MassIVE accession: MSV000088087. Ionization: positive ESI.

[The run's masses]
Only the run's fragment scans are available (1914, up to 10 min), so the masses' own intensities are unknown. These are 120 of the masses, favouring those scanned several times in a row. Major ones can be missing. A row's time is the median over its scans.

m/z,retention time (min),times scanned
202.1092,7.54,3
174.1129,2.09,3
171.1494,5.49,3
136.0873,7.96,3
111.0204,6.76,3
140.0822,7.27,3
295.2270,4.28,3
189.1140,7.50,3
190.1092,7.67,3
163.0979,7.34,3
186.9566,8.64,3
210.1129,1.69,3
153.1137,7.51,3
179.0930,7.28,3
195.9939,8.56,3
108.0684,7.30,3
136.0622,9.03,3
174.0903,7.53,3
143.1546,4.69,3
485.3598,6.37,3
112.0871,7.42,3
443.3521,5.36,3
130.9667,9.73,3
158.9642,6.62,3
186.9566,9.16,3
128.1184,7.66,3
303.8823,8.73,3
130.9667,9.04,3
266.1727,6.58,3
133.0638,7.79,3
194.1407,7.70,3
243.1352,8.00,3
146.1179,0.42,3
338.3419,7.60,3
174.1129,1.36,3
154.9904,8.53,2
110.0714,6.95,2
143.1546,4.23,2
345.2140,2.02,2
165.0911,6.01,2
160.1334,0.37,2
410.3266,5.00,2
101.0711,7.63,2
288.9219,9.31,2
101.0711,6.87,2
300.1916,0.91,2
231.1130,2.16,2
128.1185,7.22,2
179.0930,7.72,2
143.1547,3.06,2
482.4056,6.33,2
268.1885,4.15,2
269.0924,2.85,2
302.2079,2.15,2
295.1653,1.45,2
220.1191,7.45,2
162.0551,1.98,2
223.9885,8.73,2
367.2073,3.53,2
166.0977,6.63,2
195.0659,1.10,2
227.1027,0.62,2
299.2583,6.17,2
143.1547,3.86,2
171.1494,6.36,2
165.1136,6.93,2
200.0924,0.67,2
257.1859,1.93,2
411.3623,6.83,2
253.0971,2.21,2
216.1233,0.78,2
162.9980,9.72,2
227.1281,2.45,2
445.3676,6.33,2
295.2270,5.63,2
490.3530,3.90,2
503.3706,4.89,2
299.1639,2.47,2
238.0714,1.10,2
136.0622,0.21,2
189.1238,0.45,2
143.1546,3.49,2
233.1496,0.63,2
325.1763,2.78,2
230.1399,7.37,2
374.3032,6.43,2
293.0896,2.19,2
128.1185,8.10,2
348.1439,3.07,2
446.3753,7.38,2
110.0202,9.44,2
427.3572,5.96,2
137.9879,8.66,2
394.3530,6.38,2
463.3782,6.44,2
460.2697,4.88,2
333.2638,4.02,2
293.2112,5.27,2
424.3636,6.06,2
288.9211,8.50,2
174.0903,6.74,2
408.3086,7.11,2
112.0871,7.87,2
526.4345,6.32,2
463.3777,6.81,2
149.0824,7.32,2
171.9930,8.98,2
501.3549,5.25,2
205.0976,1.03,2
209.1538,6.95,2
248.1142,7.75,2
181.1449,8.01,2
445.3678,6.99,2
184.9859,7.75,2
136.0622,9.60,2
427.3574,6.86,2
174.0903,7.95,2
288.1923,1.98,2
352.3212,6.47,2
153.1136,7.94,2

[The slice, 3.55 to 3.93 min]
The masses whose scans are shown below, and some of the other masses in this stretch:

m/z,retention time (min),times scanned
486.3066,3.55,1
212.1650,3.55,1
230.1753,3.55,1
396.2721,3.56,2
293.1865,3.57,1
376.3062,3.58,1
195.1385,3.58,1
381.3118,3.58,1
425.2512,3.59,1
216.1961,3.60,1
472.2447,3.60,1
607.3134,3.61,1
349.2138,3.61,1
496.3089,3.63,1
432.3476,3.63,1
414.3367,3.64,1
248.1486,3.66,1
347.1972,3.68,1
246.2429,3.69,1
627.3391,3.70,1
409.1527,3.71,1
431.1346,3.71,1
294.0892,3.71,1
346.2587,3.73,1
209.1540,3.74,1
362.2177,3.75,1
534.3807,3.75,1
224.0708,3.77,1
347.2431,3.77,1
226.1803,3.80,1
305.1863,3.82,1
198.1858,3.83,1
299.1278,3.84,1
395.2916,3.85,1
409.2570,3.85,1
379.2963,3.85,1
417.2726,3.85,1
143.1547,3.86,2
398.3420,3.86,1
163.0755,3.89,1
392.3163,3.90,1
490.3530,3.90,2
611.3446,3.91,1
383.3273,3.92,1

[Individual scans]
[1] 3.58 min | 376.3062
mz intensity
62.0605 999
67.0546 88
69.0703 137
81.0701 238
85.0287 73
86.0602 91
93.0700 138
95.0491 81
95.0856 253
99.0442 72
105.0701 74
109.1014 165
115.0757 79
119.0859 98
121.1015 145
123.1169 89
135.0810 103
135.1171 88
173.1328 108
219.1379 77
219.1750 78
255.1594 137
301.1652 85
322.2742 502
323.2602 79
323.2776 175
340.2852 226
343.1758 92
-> Ion C20H42NO5+, likely [M+H]+ of C20H41NO5; structure open.
Peaks: 62.0605 C2H8NO+; 67.0546 C5H7+; 69.0703 C5H9+; 81.0701 C6H9+; 85.0287 C4H5O2+; 86.0602 C4H8NO+; 93.0700 C7H9+; 95.0491 C6H7O+; 95.0856 C7H11+; 99.0442 C5H7O2+; 105.0701 C8H9+; 109.1014 C8H13+; 115.0757 C6H11O2+; 119.0859 C9H11+; 121.1015 C9H13+; 123.1169 C9H15+; 135.0810 C9H11O+; 135.1171 C10H15+; 173.1328 C13H17+; 322.2742 C20H36NO2+ (3 H2O lost); 340.2852 C20H38NO3+ (2 H2O lost)
Ranked candidates for C20H41NO5 [M+H]+: O=C(CCCCCCCC(O)C(O)CCCCCCCCO)NCCO (in silico) (9%); CCCCCCC(O)CC(O)C(O)CCCCCCCC(=O)NCCO (in silico) (4%); something else (87%)

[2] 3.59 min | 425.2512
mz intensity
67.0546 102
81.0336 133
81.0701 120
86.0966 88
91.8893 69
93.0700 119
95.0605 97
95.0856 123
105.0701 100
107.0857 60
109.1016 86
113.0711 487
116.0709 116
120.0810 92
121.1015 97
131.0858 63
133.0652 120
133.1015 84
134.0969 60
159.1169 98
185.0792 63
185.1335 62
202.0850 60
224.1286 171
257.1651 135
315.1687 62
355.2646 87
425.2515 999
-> Fragments with one fitting formula: 159.1169 C12H15+, 134.0969 C9H12N+, 133.1015 C10H13+, 131.0858 C10H11+, 121.1015 C9H13+, 120.0810 C8H10N+, 116.0709 C5H10NO2+, 113.0711 C5H9N2O+, 109.1016 C8H13+, 107.0857 C8H11+, 105.0701 C8H9+, 95.0856 C7H11+, 95.0605 C5H7N2+, 93.0700 C7H9+, 86.0966 C5H12N+, 81.0701 C6H9+, 81.0336 C5H5O+, 67.0546 C5H7+. Often a marker: 120.0810 (phenylalanine immonium), 86.0966 (leucine or isoleucine immonium); isomers are possible. Candidate ion formulas, none certain: C19H33N6O5+, score 0.39. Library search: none.

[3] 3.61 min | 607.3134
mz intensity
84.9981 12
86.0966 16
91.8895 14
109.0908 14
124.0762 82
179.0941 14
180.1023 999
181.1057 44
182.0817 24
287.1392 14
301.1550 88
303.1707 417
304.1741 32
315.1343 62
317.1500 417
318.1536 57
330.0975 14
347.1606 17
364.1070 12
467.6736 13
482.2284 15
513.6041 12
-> Best ion formula, uncertain: C33H43N4O7+. Likely class: Tetrapyrroles and derivatives.
Peaks: 124.0762 C7H10NO+; 180.1023 C10H14NO2+; 301.1550 C17H21N2O3+; 303.1707 C17H23N2O3+; 315.1343 C17H19N2O4+; 317.1500 C17H21N2O4+

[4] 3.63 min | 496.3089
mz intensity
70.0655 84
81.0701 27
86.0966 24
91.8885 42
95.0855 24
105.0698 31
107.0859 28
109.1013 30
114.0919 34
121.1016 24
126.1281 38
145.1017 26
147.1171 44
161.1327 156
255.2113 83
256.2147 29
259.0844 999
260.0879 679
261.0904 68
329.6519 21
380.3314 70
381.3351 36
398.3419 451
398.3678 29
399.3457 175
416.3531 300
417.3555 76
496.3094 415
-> Ion C27H46NO5S+, likely [M+H]+ of C27H45NO5S; structure open. A better scan would help confirm this.
Peaks: 70.0655 C4H8N+; 147.1171 C11H15+; 161.1327 C12H17+; 255.2113 C19H27+; 260.0879 C15H16O2S+•; 398.3419 C27H44NO+ (H2O4S lost); 416.3531 C27H46NO2+ (SO3 lost); 496.3094 C27H46NO5S+ precursor
Ranked candidates for C27H45NO5S [M+H]+: CC1CCC2(NC1)OC1CC3C4CCC5CC(OS(=O)(=O)O)CCC5(C)C4CCC3(C)C1C2C (in silico) (17%); something else (83%)

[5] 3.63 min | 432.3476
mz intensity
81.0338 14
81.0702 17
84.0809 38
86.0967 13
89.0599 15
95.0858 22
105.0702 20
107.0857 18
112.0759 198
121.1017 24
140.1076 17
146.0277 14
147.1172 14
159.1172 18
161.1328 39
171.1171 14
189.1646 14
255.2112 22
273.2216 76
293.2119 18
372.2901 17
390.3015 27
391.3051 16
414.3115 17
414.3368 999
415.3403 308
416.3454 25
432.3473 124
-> [M+H]+ of C27H45NO3; a weak lead is CC1CNC2C(C)C3C(CC4C5CCC6CC(O)CCC6(C)C5CCC43C)OC2(O)C1 or something close to it.
Peaks: 112.0759 C6H10NO+; 273.2216 C19H29O+; 414.3368 C27H44NO2+ (H2O lost); 432.3473 C27H46NO3+ precursor
Ranked candidates for C27H45NO3 [M+H]+: CC1CNC2C(C)C3C(CC4C5CCC6CC(O)CCC6(C)C5CCC43C)OC2(O)C1 (35%); CC1CNC2(CC1O)OC1CC3C4CCC5CC(O)CCC5(C)C4CCC3(C)C1C2C (6%); Peimine, CC1CCC2N(C1)CC1C3CC4C(CC(O)C5CC(O)CCC54C)C3CCC1C2(C)O (3%); something else (56%)

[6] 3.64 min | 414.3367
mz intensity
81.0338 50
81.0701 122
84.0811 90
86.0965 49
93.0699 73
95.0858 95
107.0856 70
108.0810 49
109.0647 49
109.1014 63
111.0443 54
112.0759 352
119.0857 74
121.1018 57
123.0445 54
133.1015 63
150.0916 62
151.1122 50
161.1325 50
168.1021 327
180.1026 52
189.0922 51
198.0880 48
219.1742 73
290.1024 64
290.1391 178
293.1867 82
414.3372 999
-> Best ion formula, uncertain: C27H44NO2+.
Peaks: 81.0338 C5H5O+; 81.0701 C6H9+; 84.0811 C5H10N+; 86.0965 C5H12N+; 93.0699 C7H9+; 95.0858 C7H11+; 107.0856 C8H11+; 108.0810 C7H10N+; 109.0647 C7H9O+; 109.1014 C8H13+; 111.0443 C6H7O2+; 112.0759 C6H10NO+; 119.0857 C9H11+; 121.1018 C9H13+; 123.0445 C7H7O2+; 133.1015 C10H13+; 150.0916 C9H12NO+; 151.1122 C10H15O+; 161.1325 C12H17+; 168.1021 C9H14NO2+; 180.1026 C10H14NO2+; 189.0922 C12H13O2+; 219.1742 C15H23O+; 414.3372 C27H44NO2+ precursor

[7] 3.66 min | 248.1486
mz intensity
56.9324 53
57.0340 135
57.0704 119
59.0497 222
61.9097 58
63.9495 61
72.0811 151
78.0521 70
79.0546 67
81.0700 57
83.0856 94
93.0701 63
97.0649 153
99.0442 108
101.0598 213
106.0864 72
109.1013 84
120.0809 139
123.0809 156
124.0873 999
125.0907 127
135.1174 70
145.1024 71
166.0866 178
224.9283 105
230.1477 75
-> Best ion formula, uncertain: C11H22NO5+. A better scan would help confirm this.
Peaks: 57.0340 C3H5O+; 57.0704 C4H9+; 59.0497 C3H7O+; 79.0546 C6H7+; 81.0700 C6H9+; 83.0856 C6H11+; 93.0701 C7H9+; 97.0649 C6H9O+; 99.0442 C5H7O2+; 101.0598 C5H9O2+; 109.1013 C8H13+; 123.0809 C8H11O+; 135.1174 C10H15+; 166.0866 C9H12NO2+

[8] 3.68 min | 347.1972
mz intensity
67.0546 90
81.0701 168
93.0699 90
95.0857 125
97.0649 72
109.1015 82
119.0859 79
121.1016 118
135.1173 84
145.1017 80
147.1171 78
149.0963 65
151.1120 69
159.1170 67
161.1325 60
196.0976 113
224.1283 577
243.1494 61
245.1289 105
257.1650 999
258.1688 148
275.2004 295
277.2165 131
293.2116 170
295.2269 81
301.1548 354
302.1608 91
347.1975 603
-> Ion C19H27N2O4+, likely [M+H]+ of C19H26N2O4; structure open. A better scan would help confirm this.
Peaks: 67.0546 C5H7+; 81.0701 C6H9+; 93.0699 C7H9+; 95.0857 C7H11+; 97.0649 C6H9O+; 109.1015 C8H13+; 119.0859 C9H11+; 121.1016 C9H13+; 135.1173 C10H15+; 145.1017 C11H13+; 147.1171 C11H15+; 149.0963 C10H13O+; 151.1120 C10H15O+; 159.1170 C12H15+; 161.1325 C12H17+; 196.0976 C10H14NO3+; 224.1283 C12H18NO3+; 243.1494 C15H19N2O+; 245.1289 C14H17N2O2+; 257.1650 C16H21N2O+ (C3H6O3 lost); 275.2004 C18H27O2+ (CN2O2 lost); 301.1548 C17H21N2O3+ (C2H6O lost); 347.1975 C19H27N2O4+ precursor

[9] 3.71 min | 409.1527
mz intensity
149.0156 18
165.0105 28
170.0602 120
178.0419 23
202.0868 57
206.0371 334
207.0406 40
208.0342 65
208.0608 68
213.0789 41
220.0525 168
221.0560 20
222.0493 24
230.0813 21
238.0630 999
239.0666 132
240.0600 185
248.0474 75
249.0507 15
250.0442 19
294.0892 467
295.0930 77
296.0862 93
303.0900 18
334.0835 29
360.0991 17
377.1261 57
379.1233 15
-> [M+H]+ of C20H25ClN2O5: amlodipine, CCOC(=O)C1=C(COCCN)NC(C)=C(C(=O)OC)C1c1ccccc1Cl.
Peaks: 170.0602 C11H8NO+; 202.0868 C12H12NO2+; 206.0371 C11H9ClNO+; 208.0608 C10H10NO4+; 213.0789 C10H14ClN2O+; 220.0525 C12H11ClNO+; 238.0630 C12H13ClNO2+; 248.0474 C13H11ClNO2+; 294.0892 C15H17ClNO3+; 377.1261 C19H22ClN2O4+ (CH4O lost)
Ranked candidates for C20H25ClN2O5 [M+H]+: amlodipine, CCOC(=O)C1=C(COCCN)NC(C)=C(C(=O)OC)C1c1ccccc1Cl (99%); something else (1%)

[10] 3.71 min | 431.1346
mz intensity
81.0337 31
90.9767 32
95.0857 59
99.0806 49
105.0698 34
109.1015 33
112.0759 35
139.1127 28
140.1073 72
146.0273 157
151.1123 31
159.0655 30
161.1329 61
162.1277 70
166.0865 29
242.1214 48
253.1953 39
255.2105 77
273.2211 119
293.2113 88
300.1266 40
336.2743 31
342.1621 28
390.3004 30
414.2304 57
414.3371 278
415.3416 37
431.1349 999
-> Appears at about the same time as scan 9, and together they fit one molecule, C20H25ClN2O5, as [M+H]+ there and [M+Na]+ here. So this ion is probably C20H25ClN2NaO5+.

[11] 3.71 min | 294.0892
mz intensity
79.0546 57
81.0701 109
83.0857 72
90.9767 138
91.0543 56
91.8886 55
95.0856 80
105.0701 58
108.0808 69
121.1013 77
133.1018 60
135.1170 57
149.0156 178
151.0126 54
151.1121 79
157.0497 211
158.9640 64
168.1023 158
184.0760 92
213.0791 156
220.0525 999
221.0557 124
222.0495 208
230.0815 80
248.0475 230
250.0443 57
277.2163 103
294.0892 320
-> Best ion formula, uncertain: C15H17ClNO3+.
Peaks: 79.0546 C6H7+; 81.0701 C6H9+; 83.0857 C6H11+; 91.0543 C7H7+; 95.0856 C7H11+; 105.0701 C8H9+; 108.0808 C7H10N+; 121.1013 C9H13+; 133.1018 C10H13+; 135.1170 C10H15+; 149.0156 C9H6Cl+; 151.1121 C10H15O+; 168.1023 C9H14NO2+; 184.0760 C12H10NO+; 213.0791 C13H11NO2+•; 220.0525 C12H11ClNO+ (C3H6O2 lost); 230.0815 C13H12NO3+ (C2H5Cl lost); 248.0475 C13H11ClNO2+ (C2H6O lost); 294.0892 C15H17ClNO3+ precursor

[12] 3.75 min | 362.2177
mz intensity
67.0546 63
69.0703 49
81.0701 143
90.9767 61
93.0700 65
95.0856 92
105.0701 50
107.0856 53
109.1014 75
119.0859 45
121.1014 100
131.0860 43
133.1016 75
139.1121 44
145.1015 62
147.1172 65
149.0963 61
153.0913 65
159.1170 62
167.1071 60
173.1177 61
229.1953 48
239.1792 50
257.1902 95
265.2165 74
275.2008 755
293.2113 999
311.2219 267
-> Best ion formula, uncertain: C17H32NO7+. The call may need more than this one scan. Much of the strong signal is not assigned to this ion.

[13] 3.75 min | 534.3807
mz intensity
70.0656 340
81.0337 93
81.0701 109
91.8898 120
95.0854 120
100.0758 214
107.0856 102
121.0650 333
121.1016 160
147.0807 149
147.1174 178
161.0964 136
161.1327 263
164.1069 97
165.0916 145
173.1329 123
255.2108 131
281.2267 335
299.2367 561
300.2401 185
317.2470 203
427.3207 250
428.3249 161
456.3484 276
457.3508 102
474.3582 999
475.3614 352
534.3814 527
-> Best ion formula, uncertain: C31H52NO6+. A better scan would help confirm this.
Peaks: 70.0656 C4H8N+; 81.0337 C5H5O+; 81.0701 C6H9+; 95.0854 C7H11+; 100.0758 C5H10NO+; 107.0856 C8H11+; 121.0650 C8H9O+; 121.1016 C9H13+; 147.0807 C10H11O+; 147.1174 C11H15+; 161.0964 C11H13O+; 161.1327 C12H17+; 164.1069 C10H14NO+; 165.0916 C10H13O2+; 173.1329 C13H17+; 255.2108 C19H27+; 281.2267 C21H29+; 299.2367 C21H31O+; 427.3207 C28H43O3+; 456.3484 C29H46NO3+ (C2H6O3 lost); 474.3582 C29H48NO4+ (C2H4O2 lost); 534.3814 C31H52NO6+ precursor

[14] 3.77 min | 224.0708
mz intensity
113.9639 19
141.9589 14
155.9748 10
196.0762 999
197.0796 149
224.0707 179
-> Ion C14H10NO2+, likely [M+H]+ of C14H9NO2; structure open.
Peaks: 196.0762 C13H10NO+ (CO lost); 224.0707 C14H10NO2+ precursor
Ranked candidates for C14H9NO2 [M+H]+: 1-Phenylisatin, O=C1C(=O)N(c2ccccc2)c2ccccc21 (6%); 8-methylbenzo[h]quinoline-5,6-dione, Cc1ccc2c(c1)C(=O)C(=O)c1cccnc1-2 (4%); something else (90%)

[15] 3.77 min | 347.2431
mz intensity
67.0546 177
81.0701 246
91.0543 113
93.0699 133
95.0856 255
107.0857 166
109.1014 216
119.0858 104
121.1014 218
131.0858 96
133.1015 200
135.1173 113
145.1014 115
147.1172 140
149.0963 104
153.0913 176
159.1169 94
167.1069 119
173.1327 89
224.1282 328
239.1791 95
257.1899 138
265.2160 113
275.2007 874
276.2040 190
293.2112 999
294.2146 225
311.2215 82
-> Ion C18H35O6+, likely [M+H]+ of C18H34O6; structure open. Likely class: Fatty Acyls.
Peaks: 67.0546 C5H7+; 81.0701 C6H9+; 91.0543 C7H7+; 93.0699 C7H9+; 95.0856 C7H11+; 107.0857 C8H11+; 109.1014 C8H13+; 119.0858 C9H11+; 121.1014 C9H13+; 131.0858 C10H11+; 133.1015 C10H13+; 135.1173 C10H15+; 145.1014 C11H13+; 147.1172 C11H15+; 149.0963 C10H13O+; 153.0913 C9H13O2+; 159.1169 C12H15+; 167.1069 C10H15O2+; 173.1327 C13H17+; 257.1899 C18H25O+; 265.2160 C17H29O2+; 275.2007 C18H27O2+; 293.2112 C18H29O3+ (3 H2O lost); 311.2215 C18H31O4+ (2 H2O lost)

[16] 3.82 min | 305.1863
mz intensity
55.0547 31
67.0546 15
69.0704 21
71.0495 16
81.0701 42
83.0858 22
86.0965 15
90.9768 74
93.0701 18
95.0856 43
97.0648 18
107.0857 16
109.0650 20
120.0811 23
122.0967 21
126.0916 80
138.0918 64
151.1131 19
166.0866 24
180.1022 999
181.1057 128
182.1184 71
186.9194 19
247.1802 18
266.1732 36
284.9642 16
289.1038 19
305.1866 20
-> Best ion formula, uncertain: C17H25N2O3+. Possibly formed in the source.
Peaks: 81.0701 C6H9+; 95.0856 C7H11+; 126.0916 C7H12NO+; 138.0918 C8H12NO+; 180.1022 C10H14NO2+; 182.1184 C10H16NO2+; 305.1866 C17H25N2O3+ precursor

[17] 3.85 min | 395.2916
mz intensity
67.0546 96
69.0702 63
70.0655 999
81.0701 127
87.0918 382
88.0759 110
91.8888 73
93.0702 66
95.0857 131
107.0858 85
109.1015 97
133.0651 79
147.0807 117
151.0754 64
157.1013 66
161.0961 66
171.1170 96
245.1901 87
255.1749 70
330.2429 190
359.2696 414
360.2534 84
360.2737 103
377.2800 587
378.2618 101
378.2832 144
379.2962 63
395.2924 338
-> Ion C22H39N2O4+, likely [M+H]+ of C22H38N2O4; structure open.
Peaks: 67.0546 C5H7+; 69.0702 C5H9+; 70.0655 C4H8N+; 81.0701 C6H9+; 87.0918 C4H11N2+; 88.0759 C4H10NO+; 93.0702 C7H9+; 95.0857 C7H11+; 107.0858 C8H11+; 109.1015 C8H13+; 133.0651 C9H9O+; 147.0807 C10H11O+; 151.0754 C9H11O2+; 157.1013 C12H13+; 161.0961 C11H13O+; 171.1170 C13H15+; 245.1901 C17H25O+; 330.2429 C21H32NO2+; 359.2696 C22H35N2O2+ (2 H2O lost); 360.2534 C22H34NO3+ (H2O + NH3 lost); 377.2800 C22H37N2O3+ (H2O lost); 395.2924 C22H39N2O4+ precursor

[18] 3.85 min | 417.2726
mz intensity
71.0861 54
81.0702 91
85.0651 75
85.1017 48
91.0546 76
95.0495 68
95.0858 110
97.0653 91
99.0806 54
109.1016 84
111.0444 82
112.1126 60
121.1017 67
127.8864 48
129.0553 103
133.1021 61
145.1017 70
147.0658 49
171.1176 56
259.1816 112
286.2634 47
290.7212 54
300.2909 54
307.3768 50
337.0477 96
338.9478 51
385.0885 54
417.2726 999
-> Appears at about the same time as scan 17, and together they fit one molecule, C22H38N2O4, as [M+H]+ there and [M+Na]+ here. So this ion is probably C22H38N2NaO4+.
Peaks: 71.0861 C5H11+; 81.0702 C6H9+; 85.0651 C5H9O+; 85.1017 C6H13+; 91.0546 C7H7+; 95.0495 C6H7O+; 95.0858 C7H11+; 97.0653 C6H9O+; 99.0806 C6H11O+; 109.1016 C8H13+; 111.0444 C6H7O2+; 112.1126 C7H14N+; 121.1017 C9H13+; 129.0553 C6H9O3+; 133.1021 C10H13+; 145.1017 C11H13+; 147.0658 C6H11O4+; 171.1176 C13H15+; 259.1816 C16H23N2O+; 417.2726 C22H38N2NaO4+ precursor

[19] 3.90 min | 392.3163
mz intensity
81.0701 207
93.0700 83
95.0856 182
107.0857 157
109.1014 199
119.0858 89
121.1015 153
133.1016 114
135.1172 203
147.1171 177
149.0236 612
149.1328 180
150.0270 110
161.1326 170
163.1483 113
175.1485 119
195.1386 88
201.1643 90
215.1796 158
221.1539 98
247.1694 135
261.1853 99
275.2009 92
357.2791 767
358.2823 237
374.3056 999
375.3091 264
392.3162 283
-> [M+H]+ of C24H41NO3; a weak lead is CC(CCC(=O)O)C1CCC2C3C(O)CC4CC(N)CCC4(C)C3CCC12C or something close to it. Likely class: Steroids and steroid derivatives.
Peaks: 81.0701 C6H9+; 93.0700 C7H9+; 95.0856 C7H11+; 107.0857 C8H11+; 109.1014 C8H13+; 119.0858 C9H11+; 121.1015 C9H13+; 133.1016 C10H13+; 135.1172 C10H15+; 147.1171 C11H15+; 149.0236 C8H5O3+; 149.1328 C11H17+; 161.1326 C12H17+; 163.1483 C12H19+; 175.1485 C13H19+; 195.1386 C12H19O2+; 201.1643 C15H21+; 215.1796 C16H23+; 221.1539 C14H21O2+; 247.1694 C16H23O2+; 261.1853 C17H25O2+; 275.2009 C18H27O2+; 357.2791 C24H37O2+ (H2O + NH3 lost); 374.3056 C24H40NO2+ (H2O lost); 392.3162 C24H42NO3+ precursor
Ranked candidates for C24H41NO3 [M+H]+: CC(CCC(=O)O)C1CCC2C3C(O)CC4CC(N)CCC4(C)C3CCC12C (12%); CC(CCC(=O)O)C1CCC2C3CCC4CC(N)CCC4(C)C3CC(O)C12C (8%); something else (80%)

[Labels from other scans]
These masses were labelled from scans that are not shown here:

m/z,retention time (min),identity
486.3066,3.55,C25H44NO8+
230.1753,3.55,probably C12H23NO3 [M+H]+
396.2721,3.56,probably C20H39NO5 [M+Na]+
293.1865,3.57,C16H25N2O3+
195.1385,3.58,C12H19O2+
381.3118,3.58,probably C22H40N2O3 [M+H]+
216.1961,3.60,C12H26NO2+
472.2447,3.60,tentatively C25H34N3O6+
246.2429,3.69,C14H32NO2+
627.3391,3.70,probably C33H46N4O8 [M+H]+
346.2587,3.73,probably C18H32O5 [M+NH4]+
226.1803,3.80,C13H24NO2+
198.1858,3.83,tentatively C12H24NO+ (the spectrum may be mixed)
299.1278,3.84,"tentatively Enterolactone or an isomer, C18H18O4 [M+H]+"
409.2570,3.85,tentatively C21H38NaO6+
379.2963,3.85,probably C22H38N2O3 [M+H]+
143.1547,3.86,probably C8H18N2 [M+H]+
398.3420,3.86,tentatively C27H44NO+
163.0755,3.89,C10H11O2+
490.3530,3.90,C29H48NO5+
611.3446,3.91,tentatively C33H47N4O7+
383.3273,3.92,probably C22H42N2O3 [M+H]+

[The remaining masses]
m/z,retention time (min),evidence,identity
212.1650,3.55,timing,probably [M+H-H2O]+ of the molecule that gives 230.1753 (C12H23NO3)
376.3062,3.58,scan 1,probably C20H41NO5 [M+H]+
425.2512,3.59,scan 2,unlabelled
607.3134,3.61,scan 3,tentatively C33H43N4O7+
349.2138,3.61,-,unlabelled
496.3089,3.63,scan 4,probably C27H45NO5S [M+H]+
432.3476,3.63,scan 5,"tentatively CC1CNC2C(C)C3C(CC4C5CCC6CC(O)CCC6(C)C5CCC43C)OC2(O)C1 or an isomer, C27H45NO3 [M+H]+"
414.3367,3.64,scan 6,tentatively C27H44NO2+
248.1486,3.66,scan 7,tentatively C11H22NO5+
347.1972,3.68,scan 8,probably C19H26N2O4 [M+H]+
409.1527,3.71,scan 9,"amlodipine, C20H25ClN2O5 [M+H]+"
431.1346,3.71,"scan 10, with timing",probably [M+Na]+ of the molecule that gives 409.1527 (amlodipine)
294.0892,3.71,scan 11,tentatively C15H17ClNO3+
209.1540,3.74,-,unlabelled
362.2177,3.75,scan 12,tentatively C17H32NO7+ (the spectrum may be mixed)
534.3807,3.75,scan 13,tentatively C31H52NO6+
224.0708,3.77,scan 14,probably C14H9NO2 [M+H]+
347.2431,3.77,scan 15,probably C18H34O6 [M+H]+
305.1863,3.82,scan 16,tentatively C17H25N2O3+
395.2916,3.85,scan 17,probably C22H38N2O4 [M+H]+
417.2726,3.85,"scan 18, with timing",probably [M+Na]+ of the molecule that gives 395.2916 (C22H38N2O4)
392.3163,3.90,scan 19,"tentatively CC(CCC(=O)O)C1CCC2C3C(O)CC4CC(N)CCC4(C)C3CCC12C or an isomer, C24H41NO3 [M+H]+"

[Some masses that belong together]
- At 3.55 min, 2 masses probably come from one molecule, C12H23NO3: 230.1753 [M+H]+ and 212.1650 [M+H-H2O]+.
- At 3.71 min, 2 masses probably come from one molecule, amlodipine (C20H25ClN2O5): 409.1527 [M+H]+ and 431.1346 [M+Na]+.
- At 3.85 min, 2 masses probably come from one molecule, C22H38N2O4: 395.2916 [M+H]+ and 417.2726 [M+Na]+.